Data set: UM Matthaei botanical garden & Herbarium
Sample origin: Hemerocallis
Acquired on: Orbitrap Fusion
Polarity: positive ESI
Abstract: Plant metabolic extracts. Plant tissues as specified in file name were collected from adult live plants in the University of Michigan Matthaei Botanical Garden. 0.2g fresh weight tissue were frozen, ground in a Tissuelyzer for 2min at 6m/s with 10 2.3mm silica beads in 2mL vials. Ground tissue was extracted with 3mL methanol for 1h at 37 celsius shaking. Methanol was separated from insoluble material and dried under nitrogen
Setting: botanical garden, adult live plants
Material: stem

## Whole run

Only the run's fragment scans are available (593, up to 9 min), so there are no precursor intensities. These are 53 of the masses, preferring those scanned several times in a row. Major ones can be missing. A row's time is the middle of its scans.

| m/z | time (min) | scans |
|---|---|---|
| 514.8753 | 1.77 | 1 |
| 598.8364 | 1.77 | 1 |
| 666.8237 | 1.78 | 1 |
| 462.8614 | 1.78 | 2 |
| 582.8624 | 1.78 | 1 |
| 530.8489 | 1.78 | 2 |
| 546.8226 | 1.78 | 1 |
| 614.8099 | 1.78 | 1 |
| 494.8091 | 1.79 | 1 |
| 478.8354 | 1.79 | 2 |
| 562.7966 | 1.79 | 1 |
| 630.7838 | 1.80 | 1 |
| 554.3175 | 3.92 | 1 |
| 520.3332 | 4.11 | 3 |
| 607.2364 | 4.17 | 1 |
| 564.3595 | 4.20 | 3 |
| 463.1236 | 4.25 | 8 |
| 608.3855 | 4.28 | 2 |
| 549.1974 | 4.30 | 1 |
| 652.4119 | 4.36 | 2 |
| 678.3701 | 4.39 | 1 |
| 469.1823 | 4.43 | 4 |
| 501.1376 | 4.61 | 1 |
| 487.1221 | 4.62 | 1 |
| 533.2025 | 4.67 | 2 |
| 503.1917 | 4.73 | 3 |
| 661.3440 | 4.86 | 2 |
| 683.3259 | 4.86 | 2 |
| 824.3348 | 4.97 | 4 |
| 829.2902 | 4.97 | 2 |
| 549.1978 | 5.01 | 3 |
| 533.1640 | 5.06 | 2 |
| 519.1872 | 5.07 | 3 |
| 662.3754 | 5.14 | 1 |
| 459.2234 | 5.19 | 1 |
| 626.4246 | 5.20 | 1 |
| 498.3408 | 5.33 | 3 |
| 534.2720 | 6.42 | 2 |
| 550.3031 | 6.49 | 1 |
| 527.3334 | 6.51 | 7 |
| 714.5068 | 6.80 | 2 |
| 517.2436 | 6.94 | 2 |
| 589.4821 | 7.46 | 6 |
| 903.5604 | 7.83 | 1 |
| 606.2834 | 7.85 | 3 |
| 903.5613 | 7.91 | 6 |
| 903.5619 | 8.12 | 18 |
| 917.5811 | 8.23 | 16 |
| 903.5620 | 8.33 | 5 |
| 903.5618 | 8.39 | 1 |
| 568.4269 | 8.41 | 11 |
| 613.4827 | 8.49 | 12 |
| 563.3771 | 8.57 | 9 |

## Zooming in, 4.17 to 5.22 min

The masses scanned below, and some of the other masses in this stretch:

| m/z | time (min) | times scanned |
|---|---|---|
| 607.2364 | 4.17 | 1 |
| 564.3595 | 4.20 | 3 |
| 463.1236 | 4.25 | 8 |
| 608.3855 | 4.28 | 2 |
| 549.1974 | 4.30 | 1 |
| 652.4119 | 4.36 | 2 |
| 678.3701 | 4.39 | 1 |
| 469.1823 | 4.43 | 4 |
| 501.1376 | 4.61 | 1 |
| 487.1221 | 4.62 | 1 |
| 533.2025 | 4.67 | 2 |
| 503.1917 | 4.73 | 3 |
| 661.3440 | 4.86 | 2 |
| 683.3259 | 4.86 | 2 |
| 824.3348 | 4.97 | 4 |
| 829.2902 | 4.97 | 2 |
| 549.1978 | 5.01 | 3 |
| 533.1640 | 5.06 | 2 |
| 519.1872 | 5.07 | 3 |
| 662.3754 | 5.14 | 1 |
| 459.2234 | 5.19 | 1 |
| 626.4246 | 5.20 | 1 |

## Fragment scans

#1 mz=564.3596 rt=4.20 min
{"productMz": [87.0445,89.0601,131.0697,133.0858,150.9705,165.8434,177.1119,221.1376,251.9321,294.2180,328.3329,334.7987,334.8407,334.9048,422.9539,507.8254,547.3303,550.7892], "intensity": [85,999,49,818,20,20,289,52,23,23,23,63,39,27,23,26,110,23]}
C24H50O13, [M+NH4]+: dodecaethylene glycol or an isomer (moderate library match). OCCOCCOCCOCCOCCOCCOCCOCCOCCOCCOCCOCCO.
Assigned peaks: 547.3303 C24H51O13+ loss of NH3; 221.1376 C10H21O5+; 177.1119 C8H17O4+; 133.0858 C6H13O3+; 131.0697 C6H11O3+; 89.0601 C4H9O2+; 87.0445 C4H7O2+

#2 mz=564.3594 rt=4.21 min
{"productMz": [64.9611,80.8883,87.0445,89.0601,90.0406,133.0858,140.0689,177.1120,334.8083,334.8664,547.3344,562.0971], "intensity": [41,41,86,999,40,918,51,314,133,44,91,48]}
[M+NH4]+ of C24H50O13: dodecaethylene glycol, OCCOCCOCCOCCOCCOCCOCCOCCOCCOCCOCCOCCO.
Assigned peaks: 547.3344 C24H51O13+ loss of NH3; 177.1120 C8H17O4+ (*CCOCCOCCOCCO); 133.0858 C6H13O3+ (*CCOCCOCCO); 89.0601 C4H9O2+ (*CCOCCO); 87.0445 C4H7O2+
Chance of each structure for C24H50O13 [M+NH4]+: dodecaethylene glycol, OCCOCCOCCOCCOCCOCCOCCOCCOCCOCCOCCOCCO 95%; something else 5%

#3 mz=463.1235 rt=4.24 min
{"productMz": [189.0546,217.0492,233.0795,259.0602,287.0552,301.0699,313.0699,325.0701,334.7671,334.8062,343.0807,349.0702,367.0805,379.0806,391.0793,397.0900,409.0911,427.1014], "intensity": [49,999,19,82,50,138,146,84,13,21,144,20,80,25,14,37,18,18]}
Ion formula C22H23O11+; adduct and structure open.
Assigned peaks: 367.0805 C20H15O7+; 343.0807 C18H15O7+ loss of C4H8O4; 325.0701 C18H13O6+ loss of C4H10O5; 313.0699 C17H13O6+ loss of C5H10O5; 301.0699 C16H13O6+ loss of C6H10O5; 287.0552 C15H11O6+ loss of C7H12O5; 259.0602 C14H11O5+; 217.0492 C12H9O4+; 189.0546 C11H9O3+

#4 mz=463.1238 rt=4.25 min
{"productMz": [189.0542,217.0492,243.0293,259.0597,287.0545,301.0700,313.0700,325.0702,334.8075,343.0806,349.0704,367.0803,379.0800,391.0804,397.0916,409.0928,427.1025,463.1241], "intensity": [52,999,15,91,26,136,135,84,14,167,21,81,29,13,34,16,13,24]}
Ion formula C22H23O11+; adduct and structure open.
Assigned peaks: 463.1241 C22H23O11+ (precursor); 367.0803 C20H15O7+; 343.0806 C18H15O7+ loss of C4H8O4; 325.0702 C18H13O6+ loss of C4H10O5; 313.0700 C17H13O6+ loss of C5H10O5; 301.0700 C16H13O6+ loss of C6H10O5; 259.0597 C14H11O5+; 217.0492 C12H9O4+; 189.0542 C11H9O3+

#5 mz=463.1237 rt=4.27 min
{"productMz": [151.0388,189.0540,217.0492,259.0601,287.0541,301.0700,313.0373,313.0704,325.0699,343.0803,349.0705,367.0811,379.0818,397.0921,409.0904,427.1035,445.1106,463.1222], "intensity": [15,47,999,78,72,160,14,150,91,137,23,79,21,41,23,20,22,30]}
Ion formula C22H23O11+; adduct and structure open.
Assigned peaks: 463.1222 C22H23O11+ (precursor); 397.0921 C21H17O8+; 367.0811 C20H15O7+; 343.0803 C18H15O7+ loss of C4H8O4; 325.0699 C18H13O6+ loss of C4H10O5; 313.0704 C17H13O6+ loss of C5H10O5; 301.0700 C16H13O6+ loss of C6H10O5; 287.0541 C15H11O6+ loss of C7H12O5; 259.0601 C14H11O5+; 217.0492 C12H9O4+; 189.0540 C11H9O3+

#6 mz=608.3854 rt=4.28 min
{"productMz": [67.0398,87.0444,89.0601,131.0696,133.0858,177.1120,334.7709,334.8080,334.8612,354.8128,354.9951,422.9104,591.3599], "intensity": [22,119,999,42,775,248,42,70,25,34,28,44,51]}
[M+NH4]+ of C26H54O14: HO-PEG13-OH, OCCOCCOCCOCCOCCOCCOCCOCCOCCOCCOCCOCCOCCO. Likely class: Organooxygen compounds.
Assigned peaks: 591.3599 C26H55O14+ loss of NH3; 177.1120 C8H17O4+ (*CCOCCOCCOCCO); 133.0858 C6H13O3+ (*CCOCCOCCO); 131.0696 C6H11O3+; 89.0601 C4H9O2+ (*CCOCCO); 87.0444 C4H7O2+
Chance of each structure for C26H54O14 [M+NH4]+: HO-PEG13-OH, OCCOCCOCCOCCOCCOCCOCCOCCOCCOCCOCCOCCOCCO 96%; something else 4%

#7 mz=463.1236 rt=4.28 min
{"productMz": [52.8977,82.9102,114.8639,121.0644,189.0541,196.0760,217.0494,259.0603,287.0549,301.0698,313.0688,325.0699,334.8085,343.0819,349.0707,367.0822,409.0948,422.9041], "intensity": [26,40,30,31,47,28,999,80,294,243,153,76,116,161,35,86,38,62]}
Ion formula C22H23O11+; adduct and structure open.
Assigned peaks: 367.0822 C20H15O7+; 343.0819 C18H15O7+ loss of C4H8O4; 325.0699 C18H13O6+ loss of C4H10O5; 301.0698 C16H13O6+ loss of C6H10O5; 287.0549 C15H11O6+ loss of C7H12O5; 259.0603 C14H11O5+; 217.0494 C12H9O4+; 189.0541 C11H9O3+

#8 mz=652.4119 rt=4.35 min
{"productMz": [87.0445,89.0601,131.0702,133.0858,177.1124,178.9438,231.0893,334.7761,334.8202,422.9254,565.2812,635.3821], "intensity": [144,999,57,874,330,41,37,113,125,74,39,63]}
Formula C28H58O15, ion [M+NH4]+. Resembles HO-PEG14-OH (OCCOCCOCCOCCOCCOCCOCCOCCOCCOCCOCCOCCOCCOCCO) but not peak for peak; possibly an isomer.
Assigned peaks: 177.1124 C8H17O4+; 133.0858 C6H13O3+; 131.0702 C6H11O3+; 89.0601 C4H9O2+; 87.0445 C4H7O2+

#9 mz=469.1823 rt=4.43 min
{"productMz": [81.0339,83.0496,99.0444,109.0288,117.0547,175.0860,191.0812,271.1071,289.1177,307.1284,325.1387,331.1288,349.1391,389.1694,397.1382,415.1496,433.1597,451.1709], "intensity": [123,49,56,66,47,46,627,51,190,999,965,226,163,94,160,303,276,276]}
Best ion formula, uncertain: C21H29N2O10+.
Assigned peaks: 451.1709 C21H27N2O9+ loss of H2O; 433.1597 C21H25N2O8+ loss of 2 H2O; 415.1496 C21H23N2O7+ loss of 3 H2O; 397.1382 C21H21N2O6+; 389.1694 C20H25N2O6+ loss of CH4O4; 349.1391 C17H21N2O6+ loss of C4H8O4; 331.1288 C17H19N2O5+ loss of C4H10O5; 325.1387 C15H21N2O6+ loss of C6H8O4; 307.1284 C15H19N2O5+ loss of C6H10O5; 289.1177 C15H17N2O4+ loss of C6H12O6; 271.1071 C15H15N2O3+ loss of C6H14O7; 191.0812 C10H11N2O2+; 175.0860 C10H11N2O+; 117.0547 C5H9O3+; 109.0288 C6H5O2+; 99.0444 C5H7O2+; 83.0496 C5H7O+; 81.0339 C5H5O+

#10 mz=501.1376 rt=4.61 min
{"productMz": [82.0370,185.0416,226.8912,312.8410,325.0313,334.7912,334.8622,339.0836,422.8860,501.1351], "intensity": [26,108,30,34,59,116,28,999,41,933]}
Best ion formula, uncertain: C23H26NaO11+.
Assigned peaks: 501.1351 C23H26NaO11+ (precursor); 339.0836 C17H16NaO6+ loss of C6H10O5; 325.0313 C15H10NaO7+ loss of C8H16O4; 185.0416 C6H10NaO5+
Chance of each structure for C23H26O11 [M+Na]+: COc1cc(C2Cc3cccc(OC4OC(CO)C(O)C(O)C4O)c3C(=O)O2)cc(OC)c1O 9%; COc1cc(C2Cc3cccc(O)c3C(=O)O2)cc(OC)c1OC1OC(CO)C(O)C(O)C1O 5%; COc1cc(OC2OC(CO)C(O)C(O)C2O)cc(C(=O)C(=O)c2ccc(OC)c(OC)c2)c1 4%; Persicogenin 3'-glucoside, COc1cc(O)c2c(c1)OC(c1ccc(OC)c(OC3OC(CO)C(O)C(O)C3O)c1)CC2=O 3%; something else 79%

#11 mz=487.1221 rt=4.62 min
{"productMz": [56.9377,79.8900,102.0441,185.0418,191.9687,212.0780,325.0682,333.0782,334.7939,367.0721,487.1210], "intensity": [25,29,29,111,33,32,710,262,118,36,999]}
Best ion formula, uncertain: C22H24NaO11+.
Assigned peaks: 487.1210 C22H24NaO11+ (precursor); 333.0782 C11H18NaO10+ loss of C11H6O; 325.0682 C16H14NaO6+ loss of C6H10O5; 185.0418 C6H10NaO5+

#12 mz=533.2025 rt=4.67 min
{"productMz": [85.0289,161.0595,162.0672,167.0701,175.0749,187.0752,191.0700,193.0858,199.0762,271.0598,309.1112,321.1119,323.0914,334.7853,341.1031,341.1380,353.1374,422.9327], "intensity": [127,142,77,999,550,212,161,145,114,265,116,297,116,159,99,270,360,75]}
Tentatively COc1cc(C2Oc3c(OC)cc(C=CCO)cc3C2COC2OC(CO)C(O)C(O)C2O)cc(OC)c1O or a related isomer (C27H34O12, [M+H-H2O]+). Likely class: 2-arylbenzofuran flavonoids.
Assigned peaks: 353.1374 C21H21O5+ loss of C6H12O6; 341.1380 C20H21O5+ loss of C7H12O6; 341.1031 C19H17O6+ loss of C8H16O5; 323.0914 C19H15O5+; 321.1119 C20H17O4+; 309.1112 C19H17O4+; 271.0598 C15H11O5+; 199.0762 C13H11O2+; 193.0858 C11H13O3+; 191.0700 C11H11O3+; 187.0752 C12H11O2+; 175.0749 C11H11O2+; 167.0701 C9H11O3+; 161.0595 C10H9O2+; 85.0289 C4H5O2+

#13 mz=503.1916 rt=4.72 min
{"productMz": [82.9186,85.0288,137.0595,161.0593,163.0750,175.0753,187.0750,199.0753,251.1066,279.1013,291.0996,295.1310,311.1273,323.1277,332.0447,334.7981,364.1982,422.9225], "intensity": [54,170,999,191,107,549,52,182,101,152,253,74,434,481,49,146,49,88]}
Ion formula C26H31O10+; adduct and structure open.
Assigned peaks: 323.1277 C20H19O4+ loss of C6H12O6; 311.1273 C19H19O4+ loss of C7H12O6; 279.1013 C18H15O3+; 251.1066 C17H15O2+; 199.0753 C13H11O2+; 187.0750 C12H11O2+; 175.0753 C11H11O2+; 163.0750 C10H11O2+; 161.0593 C10H9O2+; 137.0595 C8H9O2+; 85.0288 C4H5O2+

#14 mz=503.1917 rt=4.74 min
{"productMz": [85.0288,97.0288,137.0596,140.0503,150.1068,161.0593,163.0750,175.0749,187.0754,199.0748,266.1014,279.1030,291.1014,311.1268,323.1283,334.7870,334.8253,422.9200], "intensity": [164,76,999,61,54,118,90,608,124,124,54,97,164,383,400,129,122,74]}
Ion formula C26H31O10+; adduct and structure open.
Assigned peaks: 323.1283 C20H19O4+ loss of C6H12O6; 311.1268 C19H19O4+ loss of C7H12O6; 291.1014 C19H15O3+; 279.1030 C18H15O3+; 199.0748 C13H11O2+; 187.0754 C12H11O2+; 175.0749 C11H11O2+; 163.0750 C10H11O2+; 161.0593 C10H9O2+; 137.0596 C8H9O2+; 97.0288 C5H5O2+; 85.0288 C4H5O2+

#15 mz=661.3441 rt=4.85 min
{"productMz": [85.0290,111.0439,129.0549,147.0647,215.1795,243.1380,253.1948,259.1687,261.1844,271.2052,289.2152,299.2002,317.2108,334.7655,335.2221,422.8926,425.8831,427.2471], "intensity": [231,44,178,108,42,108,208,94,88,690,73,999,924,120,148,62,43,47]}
Ion C32H53O14+, likely [M+H]+ of C32H52O14; structure open.
Assigned peaks: 335.2221 C20H31O4+; 317.2108 C20H29O3+; 299.2002 C20H27O2+; 289.2152 C19H29O2+; 271.2052 C19H27O+; 261.1844 C17H25O2+; 259.1687 C17H23O2+; 253.1948 C19H25+; 243.1380 C16H19O2+; 215.1795 C16H23+; 147.0647 C6H11O4+; 129.0549 C6H9O3+; 111.0439 C6H7O2+; 85.0290 C4H5O2+

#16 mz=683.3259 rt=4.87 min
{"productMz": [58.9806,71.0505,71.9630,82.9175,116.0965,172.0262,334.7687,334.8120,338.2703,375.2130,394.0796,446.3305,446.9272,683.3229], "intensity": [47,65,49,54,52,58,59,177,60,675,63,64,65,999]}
Elutes with scan 15, and together they fit one molecule, C32H52O14, as [M+H]+ there and [M+Na]+ here. That would make the ion C32H52NaO14+.

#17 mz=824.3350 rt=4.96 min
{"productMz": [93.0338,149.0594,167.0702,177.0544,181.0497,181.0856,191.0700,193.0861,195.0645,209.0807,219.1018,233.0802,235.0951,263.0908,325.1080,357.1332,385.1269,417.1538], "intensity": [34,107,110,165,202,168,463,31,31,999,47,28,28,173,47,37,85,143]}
Ion C39H54NO18+, likely [M+NH4]+ of C39H50O18; structure open. Likely class: Lignan glycosides.
Assigned peaks: 417.1538 C22H25O8+; 385.1269 C21H21O7+; 325.1080 C19H17O5+; 263.0908 C14H15O5+; 219.1018 C13H15O3+; 209.0807 C11H13O4+; 191.0700 C11H11O3+; 181.0856 C10H13O3+; 181.0497 C9H9O4+; 177.0544 C10H9O3+; 167.0702 C9H11O3+; 149.0594 C9H9O2+
Chance of each structure for C39H50O18 [M+NH4]+: COc1cc(C2OCC3C(c4cc(OC)c(OC(CO)C(O)c5cc(OC)c(OC6OC(CO)C(O)C(O)C6O)c(OC)c5)c(OC)c4)OCC23)cc(OC)c1O 9%; COc1cc(C(O)C(CO)Oc2c(OC)cc(C3OCC4C(c5cc(OC)c(OC6OC(CO)C(O)C(O)C6O)c(OC)c5)OCC34)cc2OC)cc(OC)c1O 7%; something else 84%

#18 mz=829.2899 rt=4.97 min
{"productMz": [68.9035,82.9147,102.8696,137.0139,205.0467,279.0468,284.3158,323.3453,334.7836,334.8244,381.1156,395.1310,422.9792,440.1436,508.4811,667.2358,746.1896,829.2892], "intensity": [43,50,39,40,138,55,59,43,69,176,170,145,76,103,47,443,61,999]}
Appears at about the same time as scan 17, and the two masses fit one molecule, C39H50O18, as [M+NH4]+ there and [M+Na]+ here. That would make the ion C39H50NaO18+.
Assigned peaks: 829.2892 C39H50NaO18+ (precursor); 667.2358 C33H40NaO13+ loss of C6H10O5; 440.1436 C22H25NaO8+•; 422.9792 C14H8NaO14+; 395.1310 C17H24NaO9+; 381.1156 C16H22NaO9+; 279.0468 C11H12NaO7+; 205.0467 C9H10NaO4+
Chance of each structure for C39H50O18 [M+Na]+: COc1cc(C2OCC3C(c4cc(OC)c(OC(CO)C(O)c5cc(OC)c(OC6OC(CO)C(O)C(O)C6O)c(OC)c5)c(OC)c4)OCC23)cc(OC)c1O 6%; COc1cc(C(O)C(COC2OC(CO)C(O)C(O)C2O)Oc2c(OC)cc(C3OCC4C(c5cc(OC)c(O)c(OC)c5)OCC34)cc2OC)cc(OC)c1O (in silico) 3%; COc1ccc(-c2oc3c(CC=C(C)C)c(OC4OC(CO)C(O)C(O)C4O)cc(O)c3c(=O)c2OC2CC(C)C(O)C(O)C2OC2OCC(O)C(O)C2O)cc1 3%; something else 88%

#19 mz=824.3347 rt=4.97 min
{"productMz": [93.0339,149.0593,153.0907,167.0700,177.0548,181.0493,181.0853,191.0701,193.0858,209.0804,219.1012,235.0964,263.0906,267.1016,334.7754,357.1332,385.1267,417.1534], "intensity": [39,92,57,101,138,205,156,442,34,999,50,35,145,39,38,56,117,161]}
Ion C39H54NO18+, likely [M+NH4]+ of C39H50O18; structure open. Likely class: Lignan glycosides.
Assigned peaks: 417.1534 C22H25O8+; 385.1267 C21H21O7+; 357.1332 C20H21O6+; 263.0906 C14H15O5+; 219.1012 C13H15O3+; 209.0804 C11H13O4+; 191.0701 C11H11O3+; 181.0853 C10H13O3+; 181.0493 C9H9O4+; 177.0548 C10H9O3+; 167.0700 C9H11O3+; 153.0907 C9H13O2+; 149.0593 C9H9O2+
Chance of each structure for C39H50O18 [M+NH4]+: COc1cc(C2OCC3C(c4cc(OC)c(OC(CO)C(O)c5cc(OC)c(OC6OC(CO)C(O)C(O)C6O)c(OC)c5)c(OC)c4)OCC23)cc(OC)c1O 9%; COc1cc(C(O)C(CO)Oc2c(OC)cc(C3OCC4C(c5cc(OC)c(OC6OC(CO)C(O)C(O)C6O)c(OC)c5)OCC34)cc2OC)cc(OC)c1O 7%; something else 84%

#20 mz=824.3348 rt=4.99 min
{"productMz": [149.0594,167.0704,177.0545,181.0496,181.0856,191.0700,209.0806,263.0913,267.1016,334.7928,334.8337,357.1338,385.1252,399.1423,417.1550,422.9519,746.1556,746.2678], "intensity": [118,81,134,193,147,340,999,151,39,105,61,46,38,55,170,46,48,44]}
Ion C39H54NO18+, likely [M+NH4]+ of C39H50O18; structure open. Likely class: Lignan glycosides.
Assigned peaks: 746.2678 C36H44NO16+; 417.1550 C22H25O8+; 399.1423 C22H23O7+; 357.1338 C20H21O6+; 263.0913 C14H15O5+; 209.0806 C11H13O4+; 191.0700 C11H11O3+; 181.0856 C10H13O3+; 181.0496 C9H9O4+; 177.0545 C10H9O3+; 167.0704 C9H11O3+; 149.0594 C9H9O2+
Chance of each structure for C39H50O18 [M+NH4]+: COc1cc(C2OCC3C(c4cc(OC)c(OC(CO)C(O)c5cc(OC)c(OC6OC(CO)C(O)C(O)C6O)c(OC)c5)c(OC)c4)OCC23)cc(OC)c1O 9%; COc1cc(C(O)C(CO)Oc2c(OC)cc(C3OCC4C(c5cc(OC)c(OC6OC(CO)C(O)C(O)C6O)c(OC)c5)OCC34)cc2OC)cc(OC)c1O 7%; something else 84%

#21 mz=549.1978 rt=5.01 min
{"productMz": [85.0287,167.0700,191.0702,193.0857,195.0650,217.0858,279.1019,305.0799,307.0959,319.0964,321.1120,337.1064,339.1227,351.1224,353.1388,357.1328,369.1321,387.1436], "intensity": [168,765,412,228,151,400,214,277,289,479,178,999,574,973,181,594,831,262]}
Tentatively COc1cc(C2Oc3c(OC)cc(C=CC=O)cc3C2COC2OC(CO)C(O)C(O)C2O)cc(OC)c1O or a related isomer (C27H32O12, [M+H]+).
Assigned peaks: 387.1436 C21H23O7+ loss of C6H10O5; 369.1321 C21H21O6+ loss of C6H12O6; 357.1328 C20H21O6+ loss of C7H12O6; 353.1388 C21H21O5+ loss of C6H12O7; 351.1224 C21H19O5+ loss of C6H14O7; 339.1227 C20H19O5+; 337.1064 C20H17O5+; 321.1120 C20H17O4+; 307.0959 C19H15O4+; 279.1019 C18H15O3+; 217.0858 C13H13O3+; 195.0650 C10H11O4+; 193.0857 C11H13O3+; 191.0702 C11H11O3+; 167.0700 C9H11O3+; 85.0287 C4H5O2+
Chance of each structure for C27H32O12 [M+H]+: COc1cc(C2Oc3c(OC)cc(C=CC=O)cc3C2COC2OC(CO)C(O)C(O)C2O)cc(OC)c1O 27%; something else 73%

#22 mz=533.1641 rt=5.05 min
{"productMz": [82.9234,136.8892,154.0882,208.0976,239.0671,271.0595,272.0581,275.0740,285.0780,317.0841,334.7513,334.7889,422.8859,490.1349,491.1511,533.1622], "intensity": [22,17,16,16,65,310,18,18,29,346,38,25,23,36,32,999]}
Ion C24H30NaO12+, likely [M+Na]+ of C24H30O12; structure open.
Assigned peaks: 533.1622 C24H30NaO12+ (precursor); 491.1511 C22H28NaO11+ loss of C2H2O; 317.0841 C11H18NaO9+; 275.0740 C9H16NaO8+; 271.0595 C15H11O5+; 239.0671 C13H12NaO3+
Chance of each structure for C24H30O12 [M+Na]+: CC(=O)c1c(C)cc2cccc(OC3OC(COC4OCC(O)C(O)C4O)C(O)C(O)C3O)c2c1O 19%; something else 81%

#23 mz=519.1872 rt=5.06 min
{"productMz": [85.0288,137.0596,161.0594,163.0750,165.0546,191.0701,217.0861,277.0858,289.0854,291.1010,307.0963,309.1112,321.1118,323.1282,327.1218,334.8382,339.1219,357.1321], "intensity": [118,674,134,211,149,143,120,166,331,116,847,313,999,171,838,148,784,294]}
Ion formula C26H31O11+; adduct and structure open.
Assigned peaks: 357.1321 C20H21O6+ loss of C6H10O5; 339.1219 C20H19O5+ loss of C6H12O6; 327.1218 C19H19O5+ loss of C7H12O6; 323.1282 C20H19O4+ loss of C6H12O7; 321.1118 C20H17O4+ loss of C6H14O7; 309.1112 C19H17O4+; 307.0963 C19H15O4+; 291.1010 C19H15O3+; 277.0858 C18H13O3+; 217.0861 C13H13O3+; 191.0701 C11H11O3+; 165.0546 C9H9O3+; 163.0750 C10H11O2+; 161.0594 C10H9O2+; 137.0596 C8H9O2+; 85.0288 C4H5O2+

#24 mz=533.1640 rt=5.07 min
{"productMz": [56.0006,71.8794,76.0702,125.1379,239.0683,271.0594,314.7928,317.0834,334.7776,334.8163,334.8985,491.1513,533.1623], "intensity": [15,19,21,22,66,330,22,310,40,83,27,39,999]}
Tentatively CC(=O)c1c(C)cc2cccc(OC3OC(COC4OCC(O)C(O)C4O)C(O)C(O)C3O)c2c1O or a related isomer (C24H30O12, [M+Na]+).
Assigned peaks: 533.1623 C24H30NaO12+ (precursor); 491.1513 C22H28NaO11+ loss of C2H2O; 317.0834 C11H18NaO9+; 239.0683 C13H12NaO3+
Chance of each structure for C24H30O12 [M+Na]+: CC(=O)c1c(C)cc2cccc(OC3OC(COC4OCC(O)C(O)C4O)C(O)C(O)C3O)c2c1O 19%; something else 81%

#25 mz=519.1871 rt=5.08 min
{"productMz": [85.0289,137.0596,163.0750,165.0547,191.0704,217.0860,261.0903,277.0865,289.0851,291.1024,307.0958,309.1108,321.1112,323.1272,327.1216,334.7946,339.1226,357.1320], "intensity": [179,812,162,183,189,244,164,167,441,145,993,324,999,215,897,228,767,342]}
Ion formula C26H31O11+; adduct and structure open.
Assigned peaks: 357.1320 C20H21O6+ loss of C6H10O5; 339.1226 C20H19O5+ loss of C6H12O6; 327.1216 C19H19O5+ loss of C7H12O6; 323.1272 C20H19O4+ loss of C6H12O7; 321.1112 C20H17O4+ loss of C6H14O7; 307.0958 C19H15O4+; 291.1024 C19H15O3+; 277.0865 C18H13O3+; 261.0903 C18H13O2+; 217.0860 C13H13O3+; 191.0704 C11H11O3+; 165.0547 C9H9O3+; 163.0750 C10H11O2+; 137.0596 C8H9O2+; 85.0289 C4H5O2+

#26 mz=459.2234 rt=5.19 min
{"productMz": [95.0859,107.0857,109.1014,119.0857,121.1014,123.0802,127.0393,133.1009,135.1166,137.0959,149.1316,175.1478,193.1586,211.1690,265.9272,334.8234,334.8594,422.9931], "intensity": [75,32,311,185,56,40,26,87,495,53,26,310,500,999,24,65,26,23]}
Tentatively CC1=CC(=O)CC(C)(C)C1CCC(C)OC1OC(COC(=O)CC(=O)O)C(O)C(O)C1O or a related isomer (C22H34O10, [M+H]+). Likely class: Fatty Acyls.
Assigned peaks: 211.1690 C13H23O2+; 193.1586 C13H21O+; 175.1478 C13H19+; 137.0959 C9H13O+; 135.1166 C10H15+; 133.1009 C10H13+; 121.1014 C9H13+; 119.0857 C9H11+; 109.1014 C8H13+; 95.0859 C7H11+

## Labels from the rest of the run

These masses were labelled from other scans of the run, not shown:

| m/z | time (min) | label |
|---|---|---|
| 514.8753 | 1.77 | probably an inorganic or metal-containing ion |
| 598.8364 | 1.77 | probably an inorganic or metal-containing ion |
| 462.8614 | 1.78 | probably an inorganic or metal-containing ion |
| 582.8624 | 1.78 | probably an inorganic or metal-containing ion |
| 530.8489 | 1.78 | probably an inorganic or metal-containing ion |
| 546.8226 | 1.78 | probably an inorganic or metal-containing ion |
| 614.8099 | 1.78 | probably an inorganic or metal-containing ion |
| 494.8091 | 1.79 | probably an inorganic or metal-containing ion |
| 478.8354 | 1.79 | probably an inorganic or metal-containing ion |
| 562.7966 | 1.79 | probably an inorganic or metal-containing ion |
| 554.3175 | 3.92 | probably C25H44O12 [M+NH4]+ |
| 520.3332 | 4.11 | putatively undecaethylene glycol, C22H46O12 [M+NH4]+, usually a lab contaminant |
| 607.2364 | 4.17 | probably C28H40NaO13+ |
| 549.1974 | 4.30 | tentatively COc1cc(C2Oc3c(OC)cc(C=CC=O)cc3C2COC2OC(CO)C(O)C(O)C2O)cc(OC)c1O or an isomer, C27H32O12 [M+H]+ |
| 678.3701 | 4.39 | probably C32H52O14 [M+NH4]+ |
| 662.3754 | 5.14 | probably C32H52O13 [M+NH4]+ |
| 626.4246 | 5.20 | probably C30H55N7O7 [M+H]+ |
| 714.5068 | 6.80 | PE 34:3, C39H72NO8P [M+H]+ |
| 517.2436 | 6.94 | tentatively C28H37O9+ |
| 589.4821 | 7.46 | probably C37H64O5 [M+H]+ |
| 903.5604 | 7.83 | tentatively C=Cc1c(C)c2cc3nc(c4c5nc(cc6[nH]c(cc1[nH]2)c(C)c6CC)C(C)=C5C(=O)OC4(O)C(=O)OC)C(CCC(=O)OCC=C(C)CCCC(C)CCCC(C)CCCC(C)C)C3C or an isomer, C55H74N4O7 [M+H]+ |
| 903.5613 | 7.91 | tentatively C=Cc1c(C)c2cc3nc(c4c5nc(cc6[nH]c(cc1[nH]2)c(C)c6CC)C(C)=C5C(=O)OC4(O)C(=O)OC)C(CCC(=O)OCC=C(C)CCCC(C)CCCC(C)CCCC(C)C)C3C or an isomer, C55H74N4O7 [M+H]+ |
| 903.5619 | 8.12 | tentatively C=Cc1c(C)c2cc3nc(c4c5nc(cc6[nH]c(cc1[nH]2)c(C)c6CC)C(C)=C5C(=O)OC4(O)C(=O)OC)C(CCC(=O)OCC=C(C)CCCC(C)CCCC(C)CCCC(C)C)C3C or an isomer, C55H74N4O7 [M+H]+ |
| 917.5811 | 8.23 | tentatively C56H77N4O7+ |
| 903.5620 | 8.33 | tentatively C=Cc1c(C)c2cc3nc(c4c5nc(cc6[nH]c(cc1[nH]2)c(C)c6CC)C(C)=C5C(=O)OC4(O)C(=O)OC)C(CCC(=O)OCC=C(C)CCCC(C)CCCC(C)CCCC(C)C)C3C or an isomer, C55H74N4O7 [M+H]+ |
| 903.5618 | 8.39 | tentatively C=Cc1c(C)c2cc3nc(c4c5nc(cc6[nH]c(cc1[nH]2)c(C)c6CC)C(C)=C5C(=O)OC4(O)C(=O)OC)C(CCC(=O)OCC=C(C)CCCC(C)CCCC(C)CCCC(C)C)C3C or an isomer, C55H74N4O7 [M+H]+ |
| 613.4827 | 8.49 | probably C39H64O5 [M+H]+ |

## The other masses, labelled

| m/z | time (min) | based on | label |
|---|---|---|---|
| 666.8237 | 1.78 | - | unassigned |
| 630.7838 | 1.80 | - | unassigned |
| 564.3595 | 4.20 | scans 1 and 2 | dodecaethylene glycol, C24H50O13 [M+NH4]+, usually a lab contaminant |
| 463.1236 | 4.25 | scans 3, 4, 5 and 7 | C22H23O11+ |
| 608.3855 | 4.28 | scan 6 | HO-PEG13-OH, C26H54O14 [M+NH4]+, usually a lab contaminant |
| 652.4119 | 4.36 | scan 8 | tentatively HO-PEG14-OH or an isomer, C28H58O15 [M+NH4]+, usually a lab contaminant |
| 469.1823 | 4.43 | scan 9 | tentatively C21H29N2O10+ |
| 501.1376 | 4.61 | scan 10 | tentatively C23H26NaO11+ |
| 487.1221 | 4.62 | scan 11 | tentatively C22H24NaO11+ |
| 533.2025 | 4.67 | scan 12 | tentatively COc1cc(C2Oc3c(OC)cc(C=CCO)cc3C2COC2OC(CO)C(O)C(O)C2O)cc(OC)c1O or an isomer, C27H34O12 [M+H-H2O]+ |
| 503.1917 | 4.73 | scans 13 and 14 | C26H31O10+ |
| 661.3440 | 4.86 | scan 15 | probably C32H52O14 [M+H]+ |
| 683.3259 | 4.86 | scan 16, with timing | probably [M+Na]+ of the molecule that gives 661.3440 (C32H52O14) |
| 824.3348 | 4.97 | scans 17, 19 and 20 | probably C39H50O18 [M+NH4]+ |
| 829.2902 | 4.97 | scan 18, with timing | probably [M+Na]+ of the molecule that gives 824.3348 (C39H50O18) |
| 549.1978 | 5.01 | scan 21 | tentatively COc1cc(C2Oc3c(OC)cc(C=CC=O)cc3C2COC2OC(CO)C(O)C(O)C2O)cc(OC)c1O or an isomer, C27H32O12 [M+H]+ |
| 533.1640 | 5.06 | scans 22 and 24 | tentatively CC(=O)c1c(C)cc2cccc(OC3OC(COC4OCC(O)C(O)C4O)C(O)C(O)C3O)c2c1O or an isomer, C24H30O12 [M+Na]+ |
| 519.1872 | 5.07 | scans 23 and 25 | C26H31O11+ |
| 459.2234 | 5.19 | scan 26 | tentatively CC1=CC(=O)CC(C)(C)C1CCC(C)OC1OC(COC(=O)CC(=O)O)C(O)C(O)C1O or an isomer, C22H34O10 [M+H]+ |
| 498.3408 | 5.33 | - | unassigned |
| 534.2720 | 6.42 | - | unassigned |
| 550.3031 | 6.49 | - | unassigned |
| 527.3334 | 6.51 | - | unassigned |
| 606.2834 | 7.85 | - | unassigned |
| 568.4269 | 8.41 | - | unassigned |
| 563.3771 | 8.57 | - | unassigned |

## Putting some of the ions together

- At 4.86 min, 2 masses probably come from one molecule, C32H52O14: 661.3440 [M+H]+ and 683.3259 [M+Na]+.
- At 4.97 min, 2 masses probably come from one molecule, C39H50O18: 824.3348 [M+NH4]+ and 829.2902 [M+Na]+.